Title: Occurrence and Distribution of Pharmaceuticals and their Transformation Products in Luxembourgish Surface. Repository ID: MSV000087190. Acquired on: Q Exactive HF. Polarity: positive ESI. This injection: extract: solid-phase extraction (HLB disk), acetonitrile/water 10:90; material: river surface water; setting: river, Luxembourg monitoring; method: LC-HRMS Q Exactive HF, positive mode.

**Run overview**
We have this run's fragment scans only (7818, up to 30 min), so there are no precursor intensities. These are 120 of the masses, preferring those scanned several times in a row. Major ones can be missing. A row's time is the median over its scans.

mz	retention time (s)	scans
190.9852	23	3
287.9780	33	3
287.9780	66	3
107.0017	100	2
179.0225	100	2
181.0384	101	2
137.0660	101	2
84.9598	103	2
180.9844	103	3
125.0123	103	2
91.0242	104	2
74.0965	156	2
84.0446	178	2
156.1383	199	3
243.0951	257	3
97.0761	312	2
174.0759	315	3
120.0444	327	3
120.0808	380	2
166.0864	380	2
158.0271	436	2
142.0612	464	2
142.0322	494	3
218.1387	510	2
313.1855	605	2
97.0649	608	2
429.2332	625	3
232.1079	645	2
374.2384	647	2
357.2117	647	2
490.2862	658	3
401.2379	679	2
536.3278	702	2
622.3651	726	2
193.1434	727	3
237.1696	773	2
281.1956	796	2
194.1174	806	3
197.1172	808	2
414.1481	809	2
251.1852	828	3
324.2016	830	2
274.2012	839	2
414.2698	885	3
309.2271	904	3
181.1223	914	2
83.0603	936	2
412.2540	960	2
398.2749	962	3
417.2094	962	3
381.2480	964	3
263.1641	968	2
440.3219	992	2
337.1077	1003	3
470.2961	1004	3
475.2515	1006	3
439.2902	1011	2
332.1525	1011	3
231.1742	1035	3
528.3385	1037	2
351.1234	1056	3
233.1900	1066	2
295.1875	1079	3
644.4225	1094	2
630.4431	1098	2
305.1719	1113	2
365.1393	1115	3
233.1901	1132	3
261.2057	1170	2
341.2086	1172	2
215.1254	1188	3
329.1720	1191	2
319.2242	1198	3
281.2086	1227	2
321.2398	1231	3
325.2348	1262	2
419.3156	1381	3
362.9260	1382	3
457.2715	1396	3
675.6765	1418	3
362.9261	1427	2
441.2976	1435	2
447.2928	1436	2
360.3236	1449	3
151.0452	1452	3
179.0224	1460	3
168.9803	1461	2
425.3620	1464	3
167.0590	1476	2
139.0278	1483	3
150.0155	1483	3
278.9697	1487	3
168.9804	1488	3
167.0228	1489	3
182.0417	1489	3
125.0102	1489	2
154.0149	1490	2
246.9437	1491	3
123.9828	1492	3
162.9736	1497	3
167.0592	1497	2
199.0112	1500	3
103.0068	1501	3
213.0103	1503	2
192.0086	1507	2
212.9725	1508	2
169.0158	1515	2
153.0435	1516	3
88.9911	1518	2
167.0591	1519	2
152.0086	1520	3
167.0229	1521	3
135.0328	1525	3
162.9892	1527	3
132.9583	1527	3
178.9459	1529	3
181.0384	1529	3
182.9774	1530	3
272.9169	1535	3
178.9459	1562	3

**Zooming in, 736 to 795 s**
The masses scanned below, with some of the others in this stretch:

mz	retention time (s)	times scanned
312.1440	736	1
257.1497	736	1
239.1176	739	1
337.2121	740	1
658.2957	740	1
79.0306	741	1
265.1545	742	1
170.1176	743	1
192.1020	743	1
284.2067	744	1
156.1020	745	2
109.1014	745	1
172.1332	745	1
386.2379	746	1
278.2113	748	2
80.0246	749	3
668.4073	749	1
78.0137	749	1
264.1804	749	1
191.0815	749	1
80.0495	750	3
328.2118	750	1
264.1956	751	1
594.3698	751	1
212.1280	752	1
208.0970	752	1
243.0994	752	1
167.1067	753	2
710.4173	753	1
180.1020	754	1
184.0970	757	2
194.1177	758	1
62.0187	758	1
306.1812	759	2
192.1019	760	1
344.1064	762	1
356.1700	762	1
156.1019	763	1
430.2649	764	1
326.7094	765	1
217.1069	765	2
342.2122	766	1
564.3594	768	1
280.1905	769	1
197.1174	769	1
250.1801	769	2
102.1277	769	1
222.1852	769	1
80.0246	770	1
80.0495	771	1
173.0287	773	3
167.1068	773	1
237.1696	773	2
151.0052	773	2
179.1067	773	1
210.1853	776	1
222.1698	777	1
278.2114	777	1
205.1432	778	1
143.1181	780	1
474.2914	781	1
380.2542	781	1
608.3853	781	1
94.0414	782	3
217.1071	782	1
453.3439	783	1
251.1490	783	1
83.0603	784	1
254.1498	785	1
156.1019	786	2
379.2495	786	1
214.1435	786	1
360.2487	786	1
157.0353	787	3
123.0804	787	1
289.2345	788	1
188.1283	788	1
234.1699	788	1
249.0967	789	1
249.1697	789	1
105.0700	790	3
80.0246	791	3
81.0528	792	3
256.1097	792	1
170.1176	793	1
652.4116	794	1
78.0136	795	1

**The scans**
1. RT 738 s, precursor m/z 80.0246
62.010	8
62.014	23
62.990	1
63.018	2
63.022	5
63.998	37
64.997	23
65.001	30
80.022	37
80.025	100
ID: Ion formula C2H7OS+; adduct and structure open. What was isolated is the M+1 isotope of that ion.

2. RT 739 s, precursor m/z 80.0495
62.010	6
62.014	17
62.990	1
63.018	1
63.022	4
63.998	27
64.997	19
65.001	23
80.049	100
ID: Tentative composition C5H6N+.

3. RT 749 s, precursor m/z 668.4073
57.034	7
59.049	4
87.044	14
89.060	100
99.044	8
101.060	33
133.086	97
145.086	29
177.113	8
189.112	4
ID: Ion C28H62NO16+, likely [M+NH4]+ of C28H58O16; structure open.
Peak formulas, by exact mass:
- m/z 189.112 C9H17O4+
- m/z 177.113 C8H17O4+
- m/z 145.086 C7H13O3+
- m/z 133.086 C6H13O3+
- m/z 101.060 C5H9O2+
- m/z 99.044 C5H7O2+
- m/z 89.060 C4H9O2+
- m/z 87.044 C4H7O2+
- m/z 57.034 C3H5O+

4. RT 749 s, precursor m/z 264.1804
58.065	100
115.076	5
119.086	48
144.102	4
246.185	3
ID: Tentative composition C12H26NO5+.
Peak formulas, by exact mass:
- m/z 144.102 C7H14NO2+ (loss of C5H12O3)
- m/z 119.086 C9H11+
- m/z 115.076 C6H11O2+ (loss of C6H15NO3)
- m/z 58.065 C3H8N+

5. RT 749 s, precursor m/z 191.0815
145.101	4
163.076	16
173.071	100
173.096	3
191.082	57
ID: Ion C10H11N2O2+, likely [M+H]+ of C10H10N2O2; structure open.
Peak formulas, by exact mass:
- m/z 191.082 precursor
- m/z 173.071 C10H9N2O+ (loss of H2O)
Ranked candidates for C10H10N2O2 [M+H]+:
- 2-[(1S)-1-hydroxyethyl]-1H-quinazolin-4-one, CC(O)c1nc(O)c2ccccc2n1, p=0.12
- O=c1[nH]c2cccc3c2n1CCC3O, p=0.06
- 2-hydroxy-2,3-dihydro-1H-pyrazolo[1,2-a]indazol-5-one, O=c1c2ccccc2n2n1CC(O)C2, p=0.04
- other, p=0.78

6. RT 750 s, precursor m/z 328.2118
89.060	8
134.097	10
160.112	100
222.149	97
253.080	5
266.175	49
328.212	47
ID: Ion formula C17H30NO5+; adduct and structure open. Likely class: Benzene and substituted derivatives.
Peak formulas, by exact mass:
- m/z 328.212 precursor
- m/z 266.175 C15H24NO3+ (loss of C2H6O2)
- m/z 222.149 C13H20NO2+ (loss of C4H10O3)
- m/z 160.112 C11H14N+
- m/z 134.097 C9H12N+ (loss of C8H18O5)

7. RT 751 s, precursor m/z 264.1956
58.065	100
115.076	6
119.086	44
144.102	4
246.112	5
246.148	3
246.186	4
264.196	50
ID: Ion formula C16H26NO2+; adduct and structure open.
Peak formulas, by exact mass:
- m/z 264.196 precursor
- m/z 246.186 C16H24NO+ (loss of H2O)
- m/z 144.102 C7H14NO2+ (loss of C9H12)
- m/z 119.086 C9H11+ (loss of C7H15NO2)
- m/z 115.076 C6H11O2+ (loss of C10H15N)
- m/z 58.065 C3H8N+

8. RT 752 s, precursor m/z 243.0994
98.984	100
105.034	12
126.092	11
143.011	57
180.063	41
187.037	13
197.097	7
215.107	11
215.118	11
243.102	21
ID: Ion C8H20O6P+, likely [M+H]+ of C8H19O6P; structure open.
Peak formulas, by exact mass:
- m/z 243.102 precursor
- m/z 187.037 C4H12O6P+ (loss of C4H8)
- m/z 143.011 C2H8O5P+ (loss of C6H12O)
- m/z 105.034 C7H5O+
- m/z 98.984 H4O4P+ (loss of C8H16O2)
Ranked candidates for C8H19O6P [M+H]+:
- bis(2-ethoxyethyl) hydrogen phosphate, CCOCCOP(=O)(O)OCCOCC, p=0.21
- other, p=0.79

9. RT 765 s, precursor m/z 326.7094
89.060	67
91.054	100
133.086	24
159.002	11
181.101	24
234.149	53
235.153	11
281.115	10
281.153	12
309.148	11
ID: Small ions: 91.054 C7H7+, 89.060 C4H9O2+. Possible markers: 91.054 (benzyl or tropylium), 89.060 (polyethylene glycol unit). No formula scored well. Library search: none.

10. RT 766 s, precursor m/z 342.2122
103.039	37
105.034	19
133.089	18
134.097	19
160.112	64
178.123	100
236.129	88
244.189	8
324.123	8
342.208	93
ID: Small ions: 134.097 C9H12N+, 103.039 C4H7O3+. Tentative formulas, best first: C14H32NO8+, score 0.24. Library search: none.

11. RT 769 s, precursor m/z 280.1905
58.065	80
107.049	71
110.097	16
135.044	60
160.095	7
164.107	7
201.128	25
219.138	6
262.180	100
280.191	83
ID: [M+H]+ of C16H25NO3. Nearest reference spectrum Tramadol N-Oxide, c1ccc(C2(O)CCCCC2C[N+](C)(C)[O-])cc1OC; the fit is partial, so an isomer is as likely.
Peak formulas, by exact mass:
- m/z 280.191 precursor
- m/z 262.180 C16H24NO2+ (loss of H2O)
- m/z 201.128 C14H17O+
- m/z 135.044 C8H7O2+ (loss of C8H19NO)
- m/z 110.097 C7H12N+ (loss of C9H14O3)
- m/z 58.065 C3H8N+

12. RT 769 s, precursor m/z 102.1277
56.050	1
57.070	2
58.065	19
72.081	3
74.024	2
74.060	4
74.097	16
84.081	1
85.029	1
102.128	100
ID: [M+H]+ of C6H15N, probably Triethylamine, CCN(CC)CC.
Peak formulas, by exact mass:
- m/z 102.128 precursor
- m/z 74.097 C4H12N+ (loss of C2H4)
- m/z 72.081 C4H10N+ (loss of C2H6)
- m/z 58.065 C3H8N+ (loss of C3H8)
- m/z 57.070 C4H9+ (loss of C2H7N)
Ranked candidates for C6H15N [M+H]+:
- Triethylamine, CCN(CC)CC, p=0.75
- other, p=0.25

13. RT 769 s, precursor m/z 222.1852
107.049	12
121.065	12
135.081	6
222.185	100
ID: Ion formula C14H24NO+; adduct and structure open. Likely class: Benzene and substituted derivatives.
Peak formulas, by exact mass:
- m/z 222.185 precursor
- m/z 135.081 C9H11O+ (loss of C5H13N)
- m/z 121.065 C8H9O+ (loss of C6H15N)
- m/z 107.049 C7H7O+ (loss of C7H17N)

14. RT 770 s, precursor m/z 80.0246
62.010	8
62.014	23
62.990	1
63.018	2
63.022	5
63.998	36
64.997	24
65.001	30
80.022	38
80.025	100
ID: Ion formula C2H7OS+; adduct and structure open. What was isolated is the M+1 isotope of that ion.

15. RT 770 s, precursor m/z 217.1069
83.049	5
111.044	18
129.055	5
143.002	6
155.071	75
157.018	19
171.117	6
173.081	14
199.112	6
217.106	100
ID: Ion C10H17O5+, likely [M+H]+ of C10H16O5; structure open.
Peak formulas, by exact mass:
- m/z 217.106 precursor
- m/z 173.081 C8H13O4+ (loss of C2H4O)
- m/z 155.071 C8H11O3+ (loss of C2H6O2)
- m/z 129.055 C6H9O3+ (loss of C4H8O2)
- m/z 111.044 C6H7O2+ (loss of C4H10O3)
- m/z 83.049 C5H7O+ (loss of C5H10O4)
Ranked candidates:
- Lactone G (AA-DEG), O=C1CCCCC(=O)OCCOCCO1 as [M+H]+, p=0.21
- bis(2-hydroxyethyl) hexanedioate, O=C(CCCCC(=O)OCCO)OCCO as [M+H-H2O]+, p=0.06
- other, p=0.73

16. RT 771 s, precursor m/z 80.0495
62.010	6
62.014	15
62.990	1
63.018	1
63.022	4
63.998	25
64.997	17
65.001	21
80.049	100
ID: Tentative composition C5H6N+.

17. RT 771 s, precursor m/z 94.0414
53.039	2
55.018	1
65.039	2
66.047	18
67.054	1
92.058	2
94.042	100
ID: Precursor loses CO to 66.047. Small ions: 65.039 C5H5+, 53.039 C4H5+. No formula scored well. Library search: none.

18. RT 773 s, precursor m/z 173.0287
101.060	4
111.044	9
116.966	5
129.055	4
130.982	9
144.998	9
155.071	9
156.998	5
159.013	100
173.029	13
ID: Small ions: 111.044 C6H7O2+. No formula scored well. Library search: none.

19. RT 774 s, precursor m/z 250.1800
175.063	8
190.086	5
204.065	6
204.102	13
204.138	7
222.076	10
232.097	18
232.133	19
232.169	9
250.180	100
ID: Tentative composition C15H24NO2+.

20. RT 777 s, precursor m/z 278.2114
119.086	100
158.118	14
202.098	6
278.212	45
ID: Ion formula C17H28NO2+; adduct and structure open.
Peak formulas, by exact mass:
- m/z 278.212 precursor
- m/z 158.118 C8H16NO2+ (loss of C9H12)
- m/z 119.086 C9H11+ (loss of C8H17NO2)
Ranked candidates for C17H28NO2 [M]+:
- CCc1ccc(C[N+](C)(C)CCCCCC(=O)O)cc1 (in silico), p=0.15
- other, p=0.85

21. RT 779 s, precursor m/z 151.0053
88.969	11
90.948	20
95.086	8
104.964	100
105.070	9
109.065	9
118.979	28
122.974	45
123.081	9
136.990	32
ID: Reads as inorganic or metal-containing ion.

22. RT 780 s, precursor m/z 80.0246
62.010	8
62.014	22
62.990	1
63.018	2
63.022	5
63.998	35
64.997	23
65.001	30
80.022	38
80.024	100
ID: Ion formula C2H7OS+; adduct and structure open. What was isolated is the M+1 isotope of that ion.

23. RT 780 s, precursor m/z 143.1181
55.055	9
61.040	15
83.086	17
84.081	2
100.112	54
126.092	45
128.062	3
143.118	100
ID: Ion formula C7H15N2O+; adduct and structure open.
Peak formulas, by exact mass:
- m/z 143.118 precursor
- m/z 126.092 C7H12NO+ (loss of NH3)
- m/z 100.112 C6H14N+ (loss of HNCO)
- m/z 84.081 C5H10N+ (loss of C2H5NO)
- m/z 83.086 C6H11+ (loss of CH4N2O)
- m/z 55.055 C4H7+ (loss of C3H8N2O)

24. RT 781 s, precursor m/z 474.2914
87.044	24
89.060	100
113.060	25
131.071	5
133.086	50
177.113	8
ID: Ion C20H44NO11+, likely [M+NH4]+ of C20H40O11; structure open.
Peak formulas, by exact mass:
- m/z 177.113 C8H17O4+
- m/z 133.086 C6H13O3+
- m/z 131.071 C6H11O3+
- m/z 113.060 C6H9O2+
- m/z 89.060 C4H9O2+
- m/z 87.044 C4H7O2+
Ranked candidates for C20H40O11 [M+NH4]+:
- O=C(O)CCCOCCOCCOCCOCCOCCOCCOCCOCCO (in silico), p=0.07
- COC(=O)CCOCCOCCOCCOCCOCCOCCOCCOCCO, p=0.06
- other, p=0.87

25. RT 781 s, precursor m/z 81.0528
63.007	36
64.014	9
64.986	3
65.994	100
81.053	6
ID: Tentative composition C5H6N+. What was isolated is the M+1 isotope of that ion.

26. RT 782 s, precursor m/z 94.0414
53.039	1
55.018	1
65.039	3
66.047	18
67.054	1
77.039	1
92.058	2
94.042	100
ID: Precursor loses CO to 66.047. Small ions: 65.039 C5H5+, 53.039 C4H5+. No formula scored well. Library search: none.

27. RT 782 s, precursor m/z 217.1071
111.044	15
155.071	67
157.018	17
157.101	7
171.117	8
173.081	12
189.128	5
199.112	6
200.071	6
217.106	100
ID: Tentative formulas, best first: C10H17O5+, score 0.76. If right, neutral C10H16O5, [M+H]+. Assuming C10H17O5+: assigned product ions: 173.081 C8H13O4+, 155.071 C8H11O3+, 111.044 C6H7O2+. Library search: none.

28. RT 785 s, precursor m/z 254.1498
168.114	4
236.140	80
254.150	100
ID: Tentative composition C12H20N3O3+.
Peak formulas, by exact mass:
- m/z 254.150 precursor
- m/z 236.140 C12H18N3O2+ (loss of H2O)
- m/z 168.114 C8H14N3O+ (loss of C4H6O2)

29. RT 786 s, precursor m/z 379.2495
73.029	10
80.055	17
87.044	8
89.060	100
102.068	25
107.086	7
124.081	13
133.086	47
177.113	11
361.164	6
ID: Tentative composition C22H35O5+. A better scan would help confirm this.
Peak formulas, by exact mass:
- m/z 107.086 C8H11+
- m/z 87.044 C4H7O2+
- m/z 73.029 C3H5O2+

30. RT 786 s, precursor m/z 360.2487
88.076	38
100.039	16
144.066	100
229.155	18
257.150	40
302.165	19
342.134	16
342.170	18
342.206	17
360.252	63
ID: Small ions: 144.066 C6H10NO3+, 100.039 C4H6NO2+, 88.076 C4H10NO+. Tentative formulas, best first: C17H34N3O5+, score 0.13. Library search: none.

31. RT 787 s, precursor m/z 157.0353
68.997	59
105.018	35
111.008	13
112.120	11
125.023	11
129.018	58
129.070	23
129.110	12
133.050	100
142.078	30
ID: Tentative composition C4H13O2S2+. This ion alone may not settle the call.

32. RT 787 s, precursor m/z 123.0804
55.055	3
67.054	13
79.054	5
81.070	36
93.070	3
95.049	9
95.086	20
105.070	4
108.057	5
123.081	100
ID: Ion C8H11O+, likely [M+H]+ of C8H10O; structure open.
Peak formulas, by exact mass:
- m/z 123.081 precursor
- m/z 108.057 C7H8O+•
- m/z 105.070 C8H9+ (loss of H2O)
- m/z 95.086 C7H11+ (loss of CO)
- m/z 95.049 C6H7O+ (loss of C2H4)
- m/z 93.070 C7H9+ (loss of CH2O)
- m/z 81.070 C6H9+ (loss of C2H2O)
- m/z 79.054 C6H7+ (loss of C2H4O)
- m/z 67.054 C5H7+ (loss of C3H4O)
- m/z 55.055 C4H7+ (loss of C4H4O)
Ranked candidates for C8H10O [M+H]+:
- 3,4-Xylenol, Cc1ccc(O)cc1C, p=0.06
- 2-Methylbenzyl alcohol, Cc1ccccc1CO, p=0.04
- 2,4-dimethylphenol, Cc1ccc(O)c(C)c1, p=0.04
- 4-Ethylphenol, CCc1ccc(O)cc1, p=0.04
- 2,6-Xylenol, Cc1cccc(C)c1O, p=0.04
- other, p=0.78

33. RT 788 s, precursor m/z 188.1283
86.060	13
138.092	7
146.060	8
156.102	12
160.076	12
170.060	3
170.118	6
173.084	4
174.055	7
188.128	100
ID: Ion formula C9H18NO3+; adduct and structure open. Possibly formed in the source.
Peak formulas, by exact mass:
- m/z 188.128 precursor
- m/z 170.118 C9H16NO2+ (loss of H2O)
- m/z 156.102 C8H14NO2+ (loss of CH4O)
- m/z 138.092 C8H12NO+
- m/z 86.060 C4H8NO+ (loss of C5H10O2)

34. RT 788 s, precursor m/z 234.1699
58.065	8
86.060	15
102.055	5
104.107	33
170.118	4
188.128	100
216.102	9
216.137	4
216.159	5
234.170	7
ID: Ion formula C11H24NO4+; adduct and structure open. Likely class: Organooxygen compounds.
Peak formulas, by exact mass:
- m/z 234.170 precursor
- m/z 216.159 C11H22NO3+ (loss of H2O)
- m/z 188.128 C9H18NO3+ (loss of C2H6O)
- m/z 104.107 C5H14NO+ (loss of C6H10O3)
- m/z 102.055 C4H8NO2+ (loss of C7H16O2)
- m/z 86.060 C4H8NO+ (loss of C7H16O3)
- m/z 58.065 C3H8N+ (loss of C8H16O4)

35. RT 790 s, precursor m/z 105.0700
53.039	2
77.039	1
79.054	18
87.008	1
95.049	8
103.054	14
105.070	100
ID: Ion formula C8H9+; adduct and structure open.

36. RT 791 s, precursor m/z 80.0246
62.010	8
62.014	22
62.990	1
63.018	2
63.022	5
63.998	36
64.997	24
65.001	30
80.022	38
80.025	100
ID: Ion formula C2H7OS+; adduct and structure open. What was isolated is the M+1 isotope of that ion.

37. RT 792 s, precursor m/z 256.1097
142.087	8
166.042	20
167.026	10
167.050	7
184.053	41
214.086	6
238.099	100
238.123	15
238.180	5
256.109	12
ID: [M+H]+ of C13H18ClNO2; best candidate, uncertain: Radafaxine, CC1NC(C)(C)COC1(O)c1cccc(Cl)c1.
Peak formulas, by exact mass:
- m/z 256.109 precursor
- m/z 238.099 C13H17ClNO+ (loss of H2O)
- m/z 184.053 C9H11ClNO+ (loss of C4H8O)
- m/z 167.026 C9H8ClO+ (loss of C4H11NO)
- m/z 166.042 C9H9ClN+ (loss of C4H10O2)
- m/z 142.087 C7H12NO2+ (loss of C6H7Cl)
Ranked candidates for C13H18ClNO2 [M+H]+:
- Radafaxine, CC1NC(C)(C)COC1(O)c1cccc(Cl)c1, p=0.57
- hydroxybupropion, CC(NC(C)(C)CO)C(=O)c1cccc(Cl)c1, p=0.28
- other, p=0.15

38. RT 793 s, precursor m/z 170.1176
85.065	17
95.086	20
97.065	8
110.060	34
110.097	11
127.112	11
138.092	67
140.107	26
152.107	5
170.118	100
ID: Ion formula C9H16NO2+; adduct and structure open.
Peak formulas, by exact mass:
- m/z 170.118 precursor
- m/z 152.107 C9H14NO+ (loss of H2O)
- m/z 140.107 C8H14NO+ (loss of CH2O)
- m/z 138.092 C8H12NO+ (loss of CH4O)
- m/z 127.112 C8H15O+ (loss of HNCO)
- m/z 110.097 C7H12N+ (loss of C2H4O2)
- m/z 110.060 C6H8NO+ (loss of C3H8O)
- m/z 97.065 C6H9O+ (loss of C3H7NO)
- m/z 95.086 C7H11+ (loss of C2H5NO2)
- m/z 85.065 C5H9O+ (loss of C4H7NO)

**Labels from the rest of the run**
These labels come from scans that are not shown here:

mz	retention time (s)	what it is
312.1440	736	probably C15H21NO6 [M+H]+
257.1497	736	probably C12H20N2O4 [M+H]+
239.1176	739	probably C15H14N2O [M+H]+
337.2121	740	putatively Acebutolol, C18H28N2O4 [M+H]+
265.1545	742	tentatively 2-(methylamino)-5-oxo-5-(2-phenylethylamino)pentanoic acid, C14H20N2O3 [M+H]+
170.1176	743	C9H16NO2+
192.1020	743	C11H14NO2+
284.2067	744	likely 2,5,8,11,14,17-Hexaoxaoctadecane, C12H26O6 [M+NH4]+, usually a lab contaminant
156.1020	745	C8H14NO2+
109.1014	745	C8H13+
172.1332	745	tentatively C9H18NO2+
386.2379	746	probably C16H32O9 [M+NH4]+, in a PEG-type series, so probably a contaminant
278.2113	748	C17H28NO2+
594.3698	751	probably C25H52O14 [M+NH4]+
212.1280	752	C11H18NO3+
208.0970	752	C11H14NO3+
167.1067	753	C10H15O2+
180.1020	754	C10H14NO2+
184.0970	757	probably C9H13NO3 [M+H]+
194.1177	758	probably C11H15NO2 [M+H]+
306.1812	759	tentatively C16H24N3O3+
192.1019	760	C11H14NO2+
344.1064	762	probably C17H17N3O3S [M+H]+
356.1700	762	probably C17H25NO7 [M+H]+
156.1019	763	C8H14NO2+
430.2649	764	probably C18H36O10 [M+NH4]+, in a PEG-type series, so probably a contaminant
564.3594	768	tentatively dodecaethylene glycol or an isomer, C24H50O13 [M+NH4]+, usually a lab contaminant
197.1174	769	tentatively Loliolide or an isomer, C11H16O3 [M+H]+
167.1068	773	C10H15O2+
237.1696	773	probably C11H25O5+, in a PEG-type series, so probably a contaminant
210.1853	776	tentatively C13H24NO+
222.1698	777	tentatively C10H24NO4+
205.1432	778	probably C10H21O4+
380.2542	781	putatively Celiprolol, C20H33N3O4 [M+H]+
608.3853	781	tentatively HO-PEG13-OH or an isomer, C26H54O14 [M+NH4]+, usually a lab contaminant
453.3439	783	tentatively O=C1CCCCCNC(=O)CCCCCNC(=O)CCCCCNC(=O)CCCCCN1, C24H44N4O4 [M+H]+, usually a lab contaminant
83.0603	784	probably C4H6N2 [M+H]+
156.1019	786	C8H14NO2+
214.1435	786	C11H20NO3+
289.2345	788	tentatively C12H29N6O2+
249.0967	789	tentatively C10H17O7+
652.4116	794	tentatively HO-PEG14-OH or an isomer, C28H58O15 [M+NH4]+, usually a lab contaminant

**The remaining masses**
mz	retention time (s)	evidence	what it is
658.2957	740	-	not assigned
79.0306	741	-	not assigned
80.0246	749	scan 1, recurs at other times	perhaps an isotope peak of C2H7OS+ (perhaps background, or a peak's tail)
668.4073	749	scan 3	probably C28H58O16 [M+NH4]+
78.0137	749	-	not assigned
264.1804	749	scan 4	tentatively C12H26NO5+
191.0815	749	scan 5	probably C10H10N2O2 [M+H]+
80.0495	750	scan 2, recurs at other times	tentatively C5H6N+ (perhaps background, or a peak's tail)
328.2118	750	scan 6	C17H30NO5+
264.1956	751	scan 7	C16H26NO2+
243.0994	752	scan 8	probably C8H19O6P [M+H]+
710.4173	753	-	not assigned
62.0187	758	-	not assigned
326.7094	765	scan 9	not assigned
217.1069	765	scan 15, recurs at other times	probably C10H16O5 [M+H]+ (perhaps background, or a peak's tail)
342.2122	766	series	likely an ethoxylated polymer, one of a series 44.026 Da apart in neutral mass
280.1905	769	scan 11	tentatively Tramadol N-Oxide or an isomer, C16H25NO3 [M+H]+
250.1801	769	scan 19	tentatively C15H24NO2+
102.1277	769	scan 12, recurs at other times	likely Triethylamine, C6H15N [M+H]+, usually a lab contaminant (perhaps background, or a peak's tail)
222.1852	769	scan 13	C14H24NO+
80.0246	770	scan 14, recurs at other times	perhaps an isotope peak of C2H7OS+ (perhaps background, or a peak's tail)
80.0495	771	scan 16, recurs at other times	tentatively C5H6N+ (perhaps background, or a peak's tail)
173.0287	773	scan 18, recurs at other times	not assigned (perhaps background, or a peak's tail)
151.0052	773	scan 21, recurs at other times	probably an inorganic or metal-containing ion (perhaps background, or a peak's tail)
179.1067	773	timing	probably [M+H-H2O]+ of the molecule that gives 197.1174 (tentatively Loliolide or an isomer)
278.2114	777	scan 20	C17H28NO2+
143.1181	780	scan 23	C7H15N2O+
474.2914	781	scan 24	probably C20H40O11 [M+NH4]+, in a PEG-type series, so probably a contaminant
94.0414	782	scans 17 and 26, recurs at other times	not assigned (perhaps background, or a peak's tail)
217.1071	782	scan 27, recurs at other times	not assigned (perhaps background, or a peak's tail)
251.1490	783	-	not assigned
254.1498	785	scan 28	tentatively C12H20N3O3+
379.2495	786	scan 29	tentatively C22H35O5+
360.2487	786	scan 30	not assigned
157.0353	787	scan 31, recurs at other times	tentatively C4H13O2S2+ (perhaps background, or a peak's tail)
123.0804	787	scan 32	probably C8H10O [M+H]+
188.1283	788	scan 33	C9H18NO3+
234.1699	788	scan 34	C11H24NO4+
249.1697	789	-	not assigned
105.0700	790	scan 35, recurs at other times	probably C8H9+ (perhaps background, or a peak's tail)
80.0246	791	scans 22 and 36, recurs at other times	perhaps an isotope peak of C2H7OS+ (perhaps background, or a peak's tail)
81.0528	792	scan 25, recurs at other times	perhaps an isotope peak of C5H6N+ (perhaps background, or a peak's tail)
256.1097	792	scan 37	tentatively Radafaxine, C13H18ClNO2 [M+H]+
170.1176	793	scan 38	C9H16NO2+
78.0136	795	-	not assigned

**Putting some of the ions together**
- At 769 s, 2 masses probably come from one molecule, tentatively Loliolide or an isomer (C11H16O3): 197.1174 [M+H]+ and 179.1067 [M+H-H2O]+.